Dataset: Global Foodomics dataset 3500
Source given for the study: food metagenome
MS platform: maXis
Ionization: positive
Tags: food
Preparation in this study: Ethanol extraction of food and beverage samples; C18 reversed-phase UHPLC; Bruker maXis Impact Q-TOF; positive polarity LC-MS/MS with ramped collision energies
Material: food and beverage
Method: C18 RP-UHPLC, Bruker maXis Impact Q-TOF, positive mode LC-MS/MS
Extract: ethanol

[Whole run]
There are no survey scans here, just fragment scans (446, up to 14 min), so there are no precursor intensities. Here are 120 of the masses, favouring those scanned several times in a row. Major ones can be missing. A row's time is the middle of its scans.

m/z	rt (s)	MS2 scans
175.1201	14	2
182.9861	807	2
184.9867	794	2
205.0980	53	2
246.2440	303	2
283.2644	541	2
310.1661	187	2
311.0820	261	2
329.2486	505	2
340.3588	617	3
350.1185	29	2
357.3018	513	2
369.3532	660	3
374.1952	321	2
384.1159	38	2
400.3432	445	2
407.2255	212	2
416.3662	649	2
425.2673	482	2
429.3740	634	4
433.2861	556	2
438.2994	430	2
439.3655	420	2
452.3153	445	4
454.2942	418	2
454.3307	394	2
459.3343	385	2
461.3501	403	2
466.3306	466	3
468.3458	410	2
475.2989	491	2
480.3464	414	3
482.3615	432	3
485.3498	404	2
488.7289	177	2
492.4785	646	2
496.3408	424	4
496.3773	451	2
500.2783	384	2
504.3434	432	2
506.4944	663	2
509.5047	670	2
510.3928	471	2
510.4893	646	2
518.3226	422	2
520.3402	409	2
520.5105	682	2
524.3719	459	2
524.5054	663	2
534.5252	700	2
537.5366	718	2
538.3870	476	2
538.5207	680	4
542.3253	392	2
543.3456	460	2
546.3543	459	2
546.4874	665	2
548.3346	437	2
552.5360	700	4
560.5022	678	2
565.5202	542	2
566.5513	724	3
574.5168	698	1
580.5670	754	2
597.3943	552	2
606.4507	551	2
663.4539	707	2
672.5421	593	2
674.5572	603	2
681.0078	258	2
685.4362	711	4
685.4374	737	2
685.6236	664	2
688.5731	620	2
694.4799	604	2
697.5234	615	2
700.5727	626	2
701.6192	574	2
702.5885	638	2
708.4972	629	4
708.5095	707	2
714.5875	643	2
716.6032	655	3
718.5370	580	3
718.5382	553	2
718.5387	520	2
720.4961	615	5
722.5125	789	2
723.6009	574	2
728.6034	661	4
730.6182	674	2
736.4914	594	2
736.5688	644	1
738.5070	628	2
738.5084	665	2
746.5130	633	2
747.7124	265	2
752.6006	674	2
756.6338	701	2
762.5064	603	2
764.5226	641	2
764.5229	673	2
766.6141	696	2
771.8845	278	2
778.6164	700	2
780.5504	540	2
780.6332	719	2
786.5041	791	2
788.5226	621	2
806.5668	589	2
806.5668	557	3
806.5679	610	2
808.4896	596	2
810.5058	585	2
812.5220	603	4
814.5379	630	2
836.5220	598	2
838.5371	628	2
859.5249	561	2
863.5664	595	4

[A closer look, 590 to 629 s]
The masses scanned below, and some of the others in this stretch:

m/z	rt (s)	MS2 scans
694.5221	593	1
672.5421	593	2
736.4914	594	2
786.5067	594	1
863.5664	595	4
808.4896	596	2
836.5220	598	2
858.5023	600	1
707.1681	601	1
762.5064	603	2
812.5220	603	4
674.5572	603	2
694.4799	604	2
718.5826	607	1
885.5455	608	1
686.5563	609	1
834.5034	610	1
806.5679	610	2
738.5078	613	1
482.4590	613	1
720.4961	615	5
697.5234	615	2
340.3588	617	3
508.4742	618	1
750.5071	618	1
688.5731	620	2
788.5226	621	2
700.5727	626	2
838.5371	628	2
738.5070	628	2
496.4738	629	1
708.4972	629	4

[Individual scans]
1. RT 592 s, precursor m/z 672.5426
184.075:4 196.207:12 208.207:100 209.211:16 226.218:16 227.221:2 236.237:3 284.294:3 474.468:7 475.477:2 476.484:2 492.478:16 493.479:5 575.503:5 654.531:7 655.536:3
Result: A weak lead: HexCer 32:1;O2, C38H73NO8, [M+H]+. (p = 0.64).
Peaks:
196.207: C13H26N+
208.207: C14H26N+
226.218: C14H28NO+
474.468: C32H60NO+

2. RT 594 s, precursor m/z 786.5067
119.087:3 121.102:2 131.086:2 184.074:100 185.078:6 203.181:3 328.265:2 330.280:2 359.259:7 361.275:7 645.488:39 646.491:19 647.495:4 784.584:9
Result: Composition C45H73NO8P+; not identified further. (p = 0.97).
Peaks:
184.074: C5H15NO4P+
359.259: C23H35O3+
361.275: C23H37O3+

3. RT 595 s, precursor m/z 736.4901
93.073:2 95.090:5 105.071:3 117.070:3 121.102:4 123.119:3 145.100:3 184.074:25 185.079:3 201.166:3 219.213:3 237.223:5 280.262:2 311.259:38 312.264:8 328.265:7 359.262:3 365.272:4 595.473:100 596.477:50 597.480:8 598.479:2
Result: Composition C41H71NO8P+; not identified further. (p = 1.00). Class: Glycerophospholipids.
Peaks:
121.102: C9H13+
184.074: C5H15NO4P+
237.223: C16H29O+
311.259: C19H35O3+
328.265: C22H34NO+

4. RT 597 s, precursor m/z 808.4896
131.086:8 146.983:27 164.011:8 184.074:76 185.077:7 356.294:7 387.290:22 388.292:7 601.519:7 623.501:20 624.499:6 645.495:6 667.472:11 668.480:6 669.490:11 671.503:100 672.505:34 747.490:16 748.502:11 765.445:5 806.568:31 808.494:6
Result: Tentative composition C45H72NNaO8P+. A better scan would help confirm this. (p = 0.90).
Peaks:
131.086: C10H11+
146.983: C2H5NaO4P+
356.294: C22H39NNaO+
387.290: C23H40NaO3+
624.499: C38H67NNaO4+
645.495: C43H65O4+
671.503: C43H68NaO4+
808.494: C45H72NNaO8P+ (precursor)

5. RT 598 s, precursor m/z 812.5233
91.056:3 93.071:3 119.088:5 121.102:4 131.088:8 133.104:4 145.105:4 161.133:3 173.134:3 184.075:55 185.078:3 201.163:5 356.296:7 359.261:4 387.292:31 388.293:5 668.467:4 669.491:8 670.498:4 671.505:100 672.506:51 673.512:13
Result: Composition C47H75NO8P+; not identified further. (p = 0.99).
Peaks:
184.075: C5H15NO4P+
387.292: C25H39O3+
672.506: C44H66NO4+

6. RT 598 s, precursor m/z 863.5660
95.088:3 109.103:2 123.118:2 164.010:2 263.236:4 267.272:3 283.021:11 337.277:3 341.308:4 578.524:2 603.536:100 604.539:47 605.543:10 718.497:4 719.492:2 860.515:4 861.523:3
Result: Likely formula C45H83O13P ([M+H]+, ion C45H84O13P+). (p = 0.96).
Peaks:
603.536: C39H71O4+

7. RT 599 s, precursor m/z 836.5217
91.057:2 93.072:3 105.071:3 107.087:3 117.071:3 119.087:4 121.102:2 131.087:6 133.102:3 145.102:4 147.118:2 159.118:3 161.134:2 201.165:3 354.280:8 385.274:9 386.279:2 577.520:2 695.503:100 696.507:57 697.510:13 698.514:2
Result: [M+H]+ of PE 44:12, C49H74NO8P (rule-based lipid annotation). Only the total of carbons and double bonds is known.
Peaks:
131.087: C10H11+
145.102: C11H13+
385.274: C18H42O6P+

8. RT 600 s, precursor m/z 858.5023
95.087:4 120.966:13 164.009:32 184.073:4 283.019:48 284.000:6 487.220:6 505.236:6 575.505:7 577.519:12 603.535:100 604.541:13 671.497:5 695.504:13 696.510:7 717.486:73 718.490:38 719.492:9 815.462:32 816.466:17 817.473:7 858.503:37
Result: Elutes with scan 7, and the two masses fit one molecule, C49H74NO8P, as [M+H]+ there and [M+Na]+ here. That would make the ion C49H74NNaO8P+.

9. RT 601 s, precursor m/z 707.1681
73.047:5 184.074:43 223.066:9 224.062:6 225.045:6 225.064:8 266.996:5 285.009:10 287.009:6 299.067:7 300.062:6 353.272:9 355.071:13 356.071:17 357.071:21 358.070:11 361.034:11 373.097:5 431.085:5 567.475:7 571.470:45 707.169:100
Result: Reads as siloxane background ion. A better scan would help confirm this. (p = 0.93)

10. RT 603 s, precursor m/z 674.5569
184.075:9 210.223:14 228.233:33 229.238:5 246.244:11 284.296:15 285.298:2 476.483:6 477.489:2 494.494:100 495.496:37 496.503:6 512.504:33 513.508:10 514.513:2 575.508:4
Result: A weak lead: HexCer 32:0;O2, C38H75NO8, [M+H]+. (p = 0.58).
Peaks:
210.223: C14H28N+
228.233: C14H30NO+
246.244: C14H32NO2+
284.296: C18H38NO+
494.494: C32H64NO2+
575.508: C37H67O4+

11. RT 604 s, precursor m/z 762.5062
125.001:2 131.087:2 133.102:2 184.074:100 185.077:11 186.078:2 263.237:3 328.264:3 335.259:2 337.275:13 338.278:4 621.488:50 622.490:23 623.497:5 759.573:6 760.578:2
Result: Composition C43H73NO8P+; not identified further. (p = 0.98).
Peaks:
184.074: C5H15NO4P+
337.275: C21H37O3+

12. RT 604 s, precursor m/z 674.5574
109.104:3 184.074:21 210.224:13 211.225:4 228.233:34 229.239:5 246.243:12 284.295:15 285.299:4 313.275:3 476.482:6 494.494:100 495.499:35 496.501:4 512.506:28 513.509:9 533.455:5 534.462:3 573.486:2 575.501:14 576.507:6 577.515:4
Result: A weak lead: HexCer 32:0;O2, C38H75NO8, [M+H]+. (p = 0.57).
Peaks:
210.224: C14H28N+
228.233: C14H30NO+
246.243: C14H32NO2+
284.295: C18H38NO+
494.494: C32H64NO2+
512.506: C32H66NO3+

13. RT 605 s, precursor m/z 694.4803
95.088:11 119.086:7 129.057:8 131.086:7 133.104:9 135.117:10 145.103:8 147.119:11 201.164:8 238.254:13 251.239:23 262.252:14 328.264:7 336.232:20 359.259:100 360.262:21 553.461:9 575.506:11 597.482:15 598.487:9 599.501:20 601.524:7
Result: Composition C39H69NO7P+; not identified further. (p = 0.99).
Peaks:
119.086: C9H11+
129.057: C6H9O3+
131.086: C10H11+
135.117: C10H15+
145.103: C11H13+
147.119: C11H15+
201.164: C15H21+
238.254: C16H32N+
251.239: C17H31O+
336.232: C16H35NO4P+
359.259: C23H35O3+
575.506: C37H67O4+
597.482: C38H63NO4+•
598.487: C38H64NO4+ (CH5O3P lost)
601.524: C39H69O4+ (NO3P lost)

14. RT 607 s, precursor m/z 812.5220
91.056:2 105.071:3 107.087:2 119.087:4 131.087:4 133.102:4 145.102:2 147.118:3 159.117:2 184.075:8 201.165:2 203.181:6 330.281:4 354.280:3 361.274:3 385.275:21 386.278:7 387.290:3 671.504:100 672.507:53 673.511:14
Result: Composition C47H75NO8P+; not identified further.

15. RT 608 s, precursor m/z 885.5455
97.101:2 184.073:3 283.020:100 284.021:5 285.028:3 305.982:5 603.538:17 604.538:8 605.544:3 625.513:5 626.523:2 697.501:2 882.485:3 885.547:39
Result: Likely formula C45H83O13P ([M+Na]+, ion C45H83NaO13P+). (p = 0.96).
Peaks:
283.020: C6H13NaO9P+
885.547: C45H83NaO13P+ (precursor)

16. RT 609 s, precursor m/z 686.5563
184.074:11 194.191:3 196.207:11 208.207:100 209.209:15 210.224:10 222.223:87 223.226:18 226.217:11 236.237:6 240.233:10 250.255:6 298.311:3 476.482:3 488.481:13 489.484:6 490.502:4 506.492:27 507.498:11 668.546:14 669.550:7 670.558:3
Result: Likely the lipid HexCer 33:1;O2 (C39H75NO8, [M+H]+). (p = 0.73).
Peaks:
196.207: C13H26N+
208.207: C14H26N+
210.224: C14H28N+
222.223: C15H28N+
226.217: C14H28NO+
240.233: C15H30NO+
250.255: C17H32N+

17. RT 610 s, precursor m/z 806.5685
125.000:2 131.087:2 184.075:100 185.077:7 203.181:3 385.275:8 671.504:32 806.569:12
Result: PC 38:6, C46H80NO8P, [M+H]+; phosphatidylcholine by its class-specific fragments. Only the total of carbons and double bonds is known.
Peaks:
184.075: C5H15NO4P+
671.504: C38H72O7P+
806.569: C46H81NO8P+ (precursor)

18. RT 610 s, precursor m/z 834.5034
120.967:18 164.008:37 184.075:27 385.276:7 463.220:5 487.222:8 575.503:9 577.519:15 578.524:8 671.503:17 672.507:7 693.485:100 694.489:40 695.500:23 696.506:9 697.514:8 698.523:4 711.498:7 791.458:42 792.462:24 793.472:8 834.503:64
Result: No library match. No formula scored well. Precursor loses C3H6 to 792.462, C2H8NO4P to 693.485.

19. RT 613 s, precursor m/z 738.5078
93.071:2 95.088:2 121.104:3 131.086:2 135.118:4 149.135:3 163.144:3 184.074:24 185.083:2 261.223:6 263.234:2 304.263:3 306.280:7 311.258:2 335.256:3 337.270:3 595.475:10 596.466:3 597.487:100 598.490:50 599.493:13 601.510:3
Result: Composition C41H73NO8P+; not identified further.

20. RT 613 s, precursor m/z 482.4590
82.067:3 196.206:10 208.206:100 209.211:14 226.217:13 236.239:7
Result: Composition C30H60NO3+; not identified further. A better scan would help confirm this.

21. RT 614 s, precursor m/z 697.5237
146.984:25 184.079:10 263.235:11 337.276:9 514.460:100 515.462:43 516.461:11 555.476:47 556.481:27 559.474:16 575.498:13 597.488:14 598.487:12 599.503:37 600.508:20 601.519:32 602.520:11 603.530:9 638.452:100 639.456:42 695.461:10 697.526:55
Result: Tentative composition C36H69N6O7+. This spectrum alone may not be enough to confirm it. (p = 0.61).
Peaks:
263.235: C13H31N2O3+
337.276: C21H37O3+
514.460: C29H60N3O4+
556.481: C30H62N5O4+
598.487: C33H64N3O6+ (C3H5N3O lost)
600.508: C32H66N5O5+ (C4H3NO2 lost)
638.452: C33H60N5O7+ (C3H9N lost)
697.526: C36H69N6O7+ (precursor)
Candidates for C36H68N6O7 [M+H]+, with the chance of each:
24% NCCCCCCNC(=O)CCCCC(=O)NCCCCCCNC(=O)CCCCC(=O)NCCCCCCNC(=O)CCCCC(=O)O
76% something else

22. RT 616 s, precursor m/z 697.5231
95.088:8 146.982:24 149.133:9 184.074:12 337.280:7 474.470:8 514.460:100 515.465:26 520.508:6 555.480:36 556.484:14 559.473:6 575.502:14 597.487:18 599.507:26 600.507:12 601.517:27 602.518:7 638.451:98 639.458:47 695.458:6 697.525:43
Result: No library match. No formula scored well. Precursor loses C3H9N to 638.451. Fragments with one fitting formula: 149.133 C11H17+.

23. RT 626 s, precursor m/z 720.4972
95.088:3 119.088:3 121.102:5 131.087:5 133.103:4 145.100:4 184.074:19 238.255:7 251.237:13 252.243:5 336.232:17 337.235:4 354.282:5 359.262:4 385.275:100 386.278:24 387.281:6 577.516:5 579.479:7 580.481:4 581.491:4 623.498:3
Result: Composition C41H71NO7P+; not identified further. (p = 0.97).
Peaks:
121.102: C9H13+
131.087: C10H11+
184.074: C5H15NO4P+
238.255: C16H32N+
251.237: C17H31O+
336.232: C16H35NO4P+
354.282: C24H36NO+
359.262: C23H35O3+

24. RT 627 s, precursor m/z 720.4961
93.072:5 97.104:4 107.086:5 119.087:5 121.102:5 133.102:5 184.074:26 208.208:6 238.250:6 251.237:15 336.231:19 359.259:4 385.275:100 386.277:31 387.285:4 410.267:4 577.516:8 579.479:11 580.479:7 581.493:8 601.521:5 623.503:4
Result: Composition C41H71NO7P+; not identified further. (p = 0.97).
Peaks:
107.086: C8H11+
119.087: C9H11+
121.102: C9H13+
133.102: C10H13+
184.074: C5H15NO4P+
208.208: C14H26N+
336.231: C16H35NO4P+
580.479: C38H62NO3+
601.521: C39H69O4+

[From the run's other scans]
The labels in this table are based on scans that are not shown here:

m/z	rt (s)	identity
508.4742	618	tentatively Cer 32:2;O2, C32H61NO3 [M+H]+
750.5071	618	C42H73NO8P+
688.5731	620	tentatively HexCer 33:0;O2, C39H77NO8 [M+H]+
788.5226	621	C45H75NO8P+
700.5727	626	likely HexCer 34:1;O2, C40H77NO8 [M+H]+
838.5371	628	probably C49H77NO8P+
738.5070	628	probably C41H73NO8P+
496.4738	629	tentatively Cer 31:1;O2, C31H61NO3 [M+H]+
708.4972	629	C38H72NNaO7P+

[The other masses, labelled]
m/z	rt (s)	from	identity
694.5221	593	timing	probably [M+Na]+ of the molecule that gives 672.5421 (tentatively HexCer 32:1;O2)
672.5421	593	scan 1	tentatively HexCer 32:1;O2, C38H73NO8 [M+H]+
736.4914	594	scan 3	C41H71NO8P+
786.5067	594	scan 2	C45H73NO8P+
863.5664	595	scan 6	probably C45H83O13P [M+H]+
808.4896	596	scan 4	tentatively C45H72NNaO8P+
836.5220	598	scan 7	PE 44:12, C49H74NO8P [M+H]+
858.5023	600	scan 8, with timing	probably [M+Na]+ of the molecule that gives 836.5220 (PE 44:12)
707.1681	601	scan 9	probably a siloxane background ion
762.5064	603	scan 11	C43H73NO8P+
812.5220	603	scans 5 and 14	C47H75NO8P+
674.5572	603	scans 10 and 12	tentatively HexCer 32:0;O2, C38H75NO8 [M+H]+
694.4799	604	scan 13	C39H69NO7P+
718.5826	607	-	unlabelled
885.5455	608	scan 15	probably C45H83O13P [M+Na]+
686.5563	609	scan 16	likely HexCer 33:1;O2, C39H75NO8 [M+H]+
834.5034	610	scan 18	unlabelled
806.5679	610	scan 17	PC 38:6, C46H80NO8P [M+H]+
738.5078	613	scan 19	probably C41H73NO8P+
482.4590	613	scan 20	probably C30H60NO3+
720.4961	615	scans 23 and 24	C41H71NO7P+
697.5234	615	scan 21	tentatively C36H69N6O7+
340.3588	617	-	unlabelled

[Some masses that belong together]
- At 593 s, 2 masses probably come from one molecule, tentatively HexCer 32:1;O2 (C38H73NO8): 672.5421 [M+H]+ and 694.5221 [M+Na]+.
- At 598 s, 2 masses probably come from one molecule, PE 44:12 (C49H74NO8P): 836.5220 [M+H]+ and 858.5023 [M+Na]+.